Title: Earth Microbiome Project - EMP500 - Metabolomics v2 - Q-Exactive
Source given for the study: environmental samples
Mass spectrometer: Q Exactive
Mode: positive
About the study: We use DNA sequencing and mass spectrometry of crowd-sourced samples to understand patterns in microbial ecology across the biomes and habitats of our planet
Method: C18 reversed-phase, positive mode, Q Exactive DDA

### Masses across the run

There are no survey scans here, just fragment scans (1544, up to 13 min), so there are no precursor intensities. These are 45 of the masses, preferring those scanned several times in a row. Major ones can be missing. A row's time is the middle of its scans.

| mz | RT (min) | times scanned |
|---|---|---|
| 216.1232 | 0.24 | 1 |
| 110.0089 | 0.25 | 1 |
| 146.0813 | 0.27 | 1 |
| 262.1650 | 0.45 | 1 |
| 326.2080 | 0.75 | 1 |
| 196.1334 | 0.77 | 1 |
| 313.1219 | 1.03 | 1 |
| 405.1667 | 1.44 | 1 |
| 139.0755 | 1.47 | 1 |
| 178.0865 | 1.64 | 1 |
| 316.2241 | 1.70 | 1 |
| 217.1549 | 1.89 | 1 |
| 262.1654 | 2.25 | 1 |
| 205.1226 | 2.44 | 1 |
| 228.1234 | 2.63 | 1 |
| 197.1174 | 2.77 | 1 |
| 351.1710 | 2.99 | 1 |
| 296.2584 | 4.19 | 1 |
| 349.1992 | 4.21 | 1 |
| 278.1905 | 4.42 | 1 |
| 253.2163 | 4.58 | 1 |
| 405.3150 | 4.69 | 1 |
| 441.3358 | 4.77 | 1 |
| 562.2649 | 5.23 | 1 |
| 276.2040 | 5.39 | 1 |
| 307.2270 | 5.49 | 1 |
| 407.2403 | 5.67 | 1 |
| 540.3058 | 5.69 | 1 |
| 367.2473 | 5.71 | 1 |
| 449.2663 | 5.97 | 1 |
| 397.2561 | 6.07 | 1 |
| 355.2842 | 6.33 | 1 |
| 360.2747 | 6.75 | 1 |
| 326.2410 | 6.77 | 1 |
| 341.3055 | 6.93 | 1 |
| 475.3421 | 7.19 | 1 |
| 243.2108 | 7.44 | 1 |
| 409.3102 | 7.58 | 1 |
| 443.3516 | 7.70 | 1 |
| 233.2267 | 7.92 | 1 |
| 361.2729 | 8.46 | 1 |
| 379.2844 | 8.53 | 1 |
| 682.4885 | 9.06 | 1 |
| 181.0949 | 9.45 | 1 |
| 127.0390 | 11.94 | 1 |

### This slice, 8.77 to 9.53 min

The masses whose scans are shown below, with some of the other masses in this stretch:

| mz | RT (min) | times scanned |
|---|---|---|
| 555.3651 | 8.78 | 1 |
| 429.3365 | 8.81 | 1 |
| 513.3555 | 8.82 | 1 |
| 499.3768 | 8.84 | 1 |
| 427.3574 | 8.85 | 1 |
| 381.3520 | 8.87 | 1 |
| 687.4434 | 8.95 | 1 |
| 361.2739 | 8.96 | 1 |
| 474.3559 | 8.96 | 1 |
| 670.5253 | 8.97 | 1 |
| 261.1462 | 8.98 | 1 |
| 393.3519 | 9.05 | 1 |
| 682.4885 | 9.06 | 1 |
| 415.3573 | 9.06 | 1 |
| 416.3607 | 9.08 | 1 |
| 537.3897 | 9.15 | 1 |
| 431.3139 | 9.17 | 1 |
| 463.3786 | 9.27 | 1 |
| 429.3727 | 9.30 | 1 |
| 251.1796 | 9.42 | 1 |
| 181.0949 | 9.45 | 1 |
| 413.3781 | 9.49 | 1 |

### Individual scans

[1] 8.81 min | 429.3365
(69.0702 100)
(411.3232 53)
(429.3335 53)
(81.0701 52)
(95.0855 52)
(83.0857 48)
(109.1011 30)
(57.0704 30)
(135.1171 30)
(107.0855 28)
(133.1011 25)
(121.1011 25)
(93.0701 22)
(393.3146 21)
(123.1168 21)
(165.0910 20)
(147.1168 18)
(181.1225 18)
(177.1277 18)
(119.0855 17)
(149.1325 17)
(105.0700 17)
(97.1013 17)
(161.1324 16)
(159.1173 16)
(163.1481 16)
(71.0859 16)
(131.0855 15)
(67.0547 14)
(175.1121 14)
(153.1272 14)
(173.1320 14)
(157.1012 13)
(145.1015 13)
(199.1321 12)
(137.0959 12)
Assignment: Mass differences fit 2 H2O to 393.3146. Fragments with one fitting formula: 173.1320 C13H17+, 163.1481 C12H19+, 161.1324 C12H17+, 159.1173 C12H15+, 157.1012 C12H13+, 153.1272 C10H17O+, 149.1325 C11H17+, 145.1015 C11H13+, 137.0959 C9H13O+, 131.0855 C10H11+, 123.1168 C9H15+, 119.0855 C9H11+, 109.1011 C8H13+, 107.0855 C8H11+, 105.0700 C8H9+, 97.1013 C7H13+, 95.0855 C7H11+, 93.0701 C7H9+, 83.0857 C6H11+, 81.0701 C6H9+, 71.0859 C5H11+, 69.0702 C5H9+, 67.0547 C5H7+, 57.0704 C4H9+.

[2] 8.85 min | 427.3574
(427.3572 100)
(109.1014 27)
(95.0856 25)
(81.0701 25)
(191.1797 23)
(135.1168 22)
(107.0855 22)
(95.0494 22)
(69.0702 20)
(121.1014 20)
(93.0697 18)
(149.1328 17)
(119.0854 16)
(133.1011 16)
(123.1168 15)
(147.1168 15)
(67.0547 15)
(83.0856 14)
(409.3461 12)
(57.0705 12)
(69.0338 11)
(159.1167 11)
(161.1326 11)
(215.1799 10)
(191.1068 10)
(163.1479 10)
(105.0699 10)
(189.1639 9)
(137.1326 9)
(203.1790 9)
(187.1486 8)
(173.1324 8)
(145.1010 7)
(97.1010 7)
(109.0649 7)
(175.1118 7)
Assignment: The ion is C29H47O2+.
Peak assignments:
m/z 57.0705 C4H9+
m/z 67.0547 C5H7+
m/z 69.0338 C4H5O+
m/z 69.0702 C5H9+
m/z 81.0701 C6H9+
m/z 83.0856 C6H11+
m/z 93.0697 C7H9+
m/z 95.0494 C6H7O+
m/z 95.0856 C7H11+
m/z 97.1010 C7H13+
m/z 105.0699 C8H9+
m/z 107.0855 C8H11+
m/z 109.0649 C7H9O+
m/z 109.1014 C8H13+
m/z 119.0854 C9H11+
m/z 123.1168 C9H15+
m/z 137.1326 C10H17+
m/z 145.1010 C11H13+
m/z 149.1328 C11H17+
m/z 159.1167 C12H15+
m/z 161.1326 C12H17+
m/z 163.1479 C12H19+
m/z 173.1324 C13H17+
m/z 175.1118 C12H15O+
m/z 187.1486 C14H19+
m/z 189.1639 C14H21+
m/z 191.1068 C12H15O2+
m/z 191.1797 C14H23+
m/z 203.1790 C15H23+
m/z 215.1799 C16H23+
m/z 409.3461 C29H45O+ (loss of H2O)
m/z 427.3572 precursor

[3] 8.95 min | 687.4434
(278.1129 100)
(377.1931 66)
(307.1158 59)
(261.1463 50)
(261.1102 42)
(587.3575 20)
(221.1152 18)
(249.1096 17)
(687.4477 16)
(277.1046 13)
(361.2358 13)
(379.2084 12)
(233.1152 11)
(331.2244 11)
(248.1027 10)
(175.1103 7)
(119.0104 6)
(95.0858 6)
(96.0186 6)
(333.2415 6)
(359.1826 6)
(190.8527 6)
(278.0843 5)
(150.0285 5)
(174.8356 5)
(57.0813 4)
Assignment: Fragments with one fitting formula: 95.0858 C7H11+. Formula candidates: C38H64NaO9+, score 0.23.

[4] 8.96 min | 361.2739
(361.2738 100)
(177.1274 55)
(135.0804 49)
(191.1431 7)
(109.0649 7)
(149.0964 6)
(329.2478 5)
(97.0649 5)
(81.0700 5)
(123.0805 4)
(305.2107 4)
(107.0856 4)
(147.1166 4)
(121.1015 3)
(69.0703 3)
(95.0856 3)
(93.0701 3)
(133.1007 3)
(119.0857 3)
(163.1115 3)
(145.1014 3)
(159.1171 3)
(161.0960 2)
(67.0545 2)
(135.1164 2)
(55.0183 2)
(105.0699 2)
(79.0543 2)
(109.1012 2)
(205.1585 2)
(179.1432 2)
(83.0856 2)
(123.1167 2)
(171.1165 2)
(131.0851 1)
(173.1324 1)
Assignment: The ion is C23H37O3+. Likely class: Fatty Acyls.
Peak assignments:
m/z 55.0183 C3H3O+
m/z 67.0545 C5H7+
m/z 69.0703 C5H9+
m/z 81.0700 C6H9+
m/z 93.0701 C7H9+
m/z 95.0856 C7H11+
m/z 97.0649 C6H9O+
m/z 107.0856 C8H11+
m/z 109.0649 C7H9O+
m/z 119.0857 C9H11+
m/z 123.0805 C8H11O+
m/z 135.0804 C9H11O+
m/z 145.1014 C11H13+
m/z 149.0964 C10H13O+
m/z 159.1171 C12H15+
m/z 161.0960 C11H13O+
m/z 163.1115 C11H15O+
m/z 177.1274 C12H17O+
m/z 191.1431 C13H19O+
m/z 305.2107 C19H29O3+ (loss of C4H8)
m/z 329.2478 C22H33O2+ (loss of CH4O)
m/z 361.2738 precursor

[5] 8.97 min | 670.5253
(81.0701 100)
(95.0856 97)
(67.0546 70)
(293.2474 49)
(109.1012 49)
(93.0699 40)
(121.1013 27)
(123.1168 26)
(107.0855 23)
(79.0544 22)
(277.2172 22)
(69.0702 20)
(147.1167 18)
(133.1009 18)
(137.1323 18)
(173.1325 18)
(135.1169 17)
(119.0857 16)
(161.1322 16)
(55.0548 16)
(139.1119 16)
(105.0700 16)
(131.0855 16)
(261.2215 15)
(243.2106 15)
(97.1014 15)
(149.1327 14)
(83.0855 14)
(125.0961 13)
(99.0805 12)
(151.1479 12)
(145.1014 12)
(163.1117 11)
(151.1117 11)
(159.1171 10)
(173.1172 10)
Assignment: Ion C38H72NO8+, likely [M+NH4]+ of C38H68O8; structure open.
Peak assignments:
m/z 55.0548 C4H7+
m/z 67.0546 C5H7+
m/z 69.0702 C5H9+
m/z 79.0544 C6H7+
m/z 81.0701 C6H9+
m/z 83.0855 C6H11+
m/z 93.0699 C7H9+
m/z 95.0856 C7H11+
m/z 97.1014 C7H13+
m/z 99.0805 C6H11O+
m/z 105.0700 C8H9+
m/z 107.0855 C8H11+
m/z 109.1012 C8H13+
m/z 119.0857 C9H11+
m/z 123.1168 C9H15+
m/z 125.0961 C8H13O+
m/z 131.0855 C10H11+
m/z 137.1323 C10H17+
m/z 139.1119 C9H15O+
m/z 145.1014 C11H13+
m/z 149.1327 C11H17+
m/z 151.1117 C10H15O+
m/z 151.1479 C11H19+
m/z 159.1171 C12H15+
m/z 161.1322 C12H17+
m/z 163.1117 C11H15O+
m/z 173.1172 C9H17O3+
m/z 173.1325 C13H17+
m/z 243.2106 C18H27+
m/z 261.2215 C18H29O+
m/z 277.2172 C18H29O2+
m/z 293.2474 C19H33O2+

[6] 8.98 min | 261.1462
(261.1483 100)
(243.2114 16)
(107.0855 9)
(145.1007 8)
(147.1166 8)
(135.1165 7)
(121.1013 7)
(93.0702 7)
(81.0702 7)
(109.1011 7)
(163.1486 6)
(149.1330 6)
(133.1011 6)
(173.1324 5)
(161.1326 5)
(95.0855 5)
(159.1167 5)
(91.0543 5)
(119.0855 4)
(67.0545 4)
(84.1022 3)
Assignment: Fragments with one fitting formula: 163.1486 C12H19+, 161.1326 C12H17+, 149.1330 C11H17+, 145.1007 C11H13+, 119.0855 C9H11+, 109.1011 C8H13+, 107.0855 C8H11+, 95.0855 C7H11+, 93.0702 C7H9+, 91.0543 C7H7+, 81.0702 C6H9+, 67.0545 C5H7+.

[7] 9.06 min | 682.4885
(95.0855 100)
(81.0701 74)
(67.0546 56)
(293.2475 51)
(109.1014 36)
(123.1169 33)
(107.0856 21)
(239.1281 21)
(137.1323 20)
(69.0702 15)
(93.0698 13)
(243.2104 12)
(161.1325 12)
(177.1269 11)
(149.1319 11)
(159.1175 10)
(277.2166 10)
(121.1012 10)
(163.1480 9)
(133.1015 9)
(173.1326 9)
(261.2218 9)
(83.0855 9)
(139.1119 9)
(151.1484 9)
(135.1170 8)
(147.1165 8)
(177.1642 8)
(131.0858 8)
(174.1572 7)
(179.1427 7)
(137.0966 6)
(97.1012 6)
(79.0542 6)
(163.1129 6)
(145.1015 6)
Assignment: Tentative composition C38H68NO9+.
Peak assignments:
m/z 67.0546 C5H7+
m/z 69.0702 C5H9+
m/z 79.0542 C6H7+
m/z 81.0701 C6H9+
m/z 83.0855 C6H11+
m/z 93.0698 C7H9+
m/z 95.0855 C7H11+
m/z 97.1012 C7H13+
m/z 107.0856 C8H11+
m/z 109.1014 C8H13+
m/z 123.1169 C9H15+
m/z 131.0858 C10H11+
m/z 137.0966 C9H13O+
m/z 137.1323 C10H17+
m/z 139.1119 C9H15O+
m/z 145.1015 C11H13+
m/z 149.1319 C11H17+
m/z 151.1484 C11H19+
m/z 159.1175 C12H15+
m/z 161.1325 C12H17+
m/z 163.1480 C12H19+
m/z 173.1326 C13H17+
m/z 177.1269 C12H17O+
m/z 177.1642 C13H21+
m/z 179.1427 C12H19O+
m/z 239.1281 C13H19O4+
m/z 243.2104 C18H27+
m/z 261.2218 C18H29O+
m/z 277.2166 C18H29O2+
m/z 293.2475 C19H33O2+

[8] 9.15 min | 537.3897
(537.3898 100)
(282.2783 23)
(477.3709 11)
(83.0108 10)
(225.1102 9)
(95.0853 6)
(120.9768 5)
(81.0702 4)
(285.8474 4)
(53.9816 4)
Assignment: Fragments with one fitting formula: 95.0853 C7H11+, 81.0702 C6H9+.

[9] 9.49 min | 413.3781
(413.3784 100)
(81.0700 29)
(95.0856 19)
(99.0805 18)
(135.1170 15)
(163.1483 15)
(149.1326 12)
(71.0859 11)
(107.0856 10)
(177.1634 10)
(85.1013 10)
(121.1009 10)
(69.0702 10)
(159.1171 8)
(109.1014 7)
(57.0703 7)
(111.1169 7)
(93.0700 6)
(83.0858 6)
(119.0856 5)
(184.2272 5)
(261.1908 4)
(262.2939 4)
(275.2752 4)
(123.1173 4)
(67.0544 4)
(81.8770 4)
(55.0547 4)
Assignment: The ion is C29H49O+.
Peak assignments:
m/z 55.0547 C4H7+
m/z 57.0703 C4H9+
m/z 67.0544 C5H7+
m/z 69.0702 C5H9+
m/z 71.0859 C5H11+
m/z 81.0700 C6H9+
m/z 83.0858 C6H11+
m/z 85.1013 C6H13+
m/z 93.0700 C7H9+
m/z 95.0856 C7H11+
m/z 99.0805 C6H11O+
m/z 107.0856 C8H11+
m/z 109.1014 C8H13+
m/z 111.1169 C8H15+
m/z 119.0856 C9H11+
m/z 123.1173 C9H15+
m/z 149.1326 C11H17+
m/z 159.1171 C12H15+
m/z 163.1483 C12H19+
m/z 177.1634 C13H21+
m/z 413.3784 precursor

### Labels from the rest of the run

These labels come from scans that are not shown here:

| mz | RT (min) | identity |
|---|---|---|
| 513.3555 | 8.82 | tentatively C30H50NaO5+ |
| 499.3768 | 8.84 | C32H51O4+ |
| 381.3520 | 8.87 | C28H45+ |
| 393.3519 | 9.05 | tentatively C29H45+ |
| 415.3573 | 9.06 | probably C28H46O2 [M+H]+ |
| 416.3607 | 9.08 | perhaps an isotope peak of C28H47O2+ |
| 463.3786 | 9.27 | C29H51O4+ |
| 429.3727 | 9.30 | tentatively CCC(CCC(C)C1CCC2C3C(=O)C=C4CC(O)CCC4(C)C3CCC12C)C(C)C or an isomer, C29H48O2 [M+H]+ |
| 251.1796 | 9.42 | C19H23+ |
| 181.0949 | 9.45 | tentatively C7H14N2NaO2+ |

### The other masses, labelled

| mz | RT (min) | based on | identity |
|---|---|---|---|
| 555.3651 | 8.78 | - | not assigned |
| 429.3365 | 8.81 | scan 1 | not assigned |
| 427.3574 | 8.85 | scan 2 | C29H47O2+ |
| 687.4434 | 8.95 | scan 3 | not assigned |
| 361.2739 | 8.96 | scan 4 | C23H37O3+ |
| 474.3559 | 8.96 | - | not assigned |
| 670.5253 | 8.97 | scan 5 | probably C38H68O8 [M+NH4]+ |
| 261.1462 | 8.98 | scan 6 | not assigned |
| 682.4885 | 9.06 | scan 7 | tentatively C38H68NO9+ |
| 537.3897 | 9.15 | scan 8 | not assigned |
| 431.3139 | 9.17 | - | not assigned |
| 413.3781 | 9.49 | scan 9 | C29H49O+ |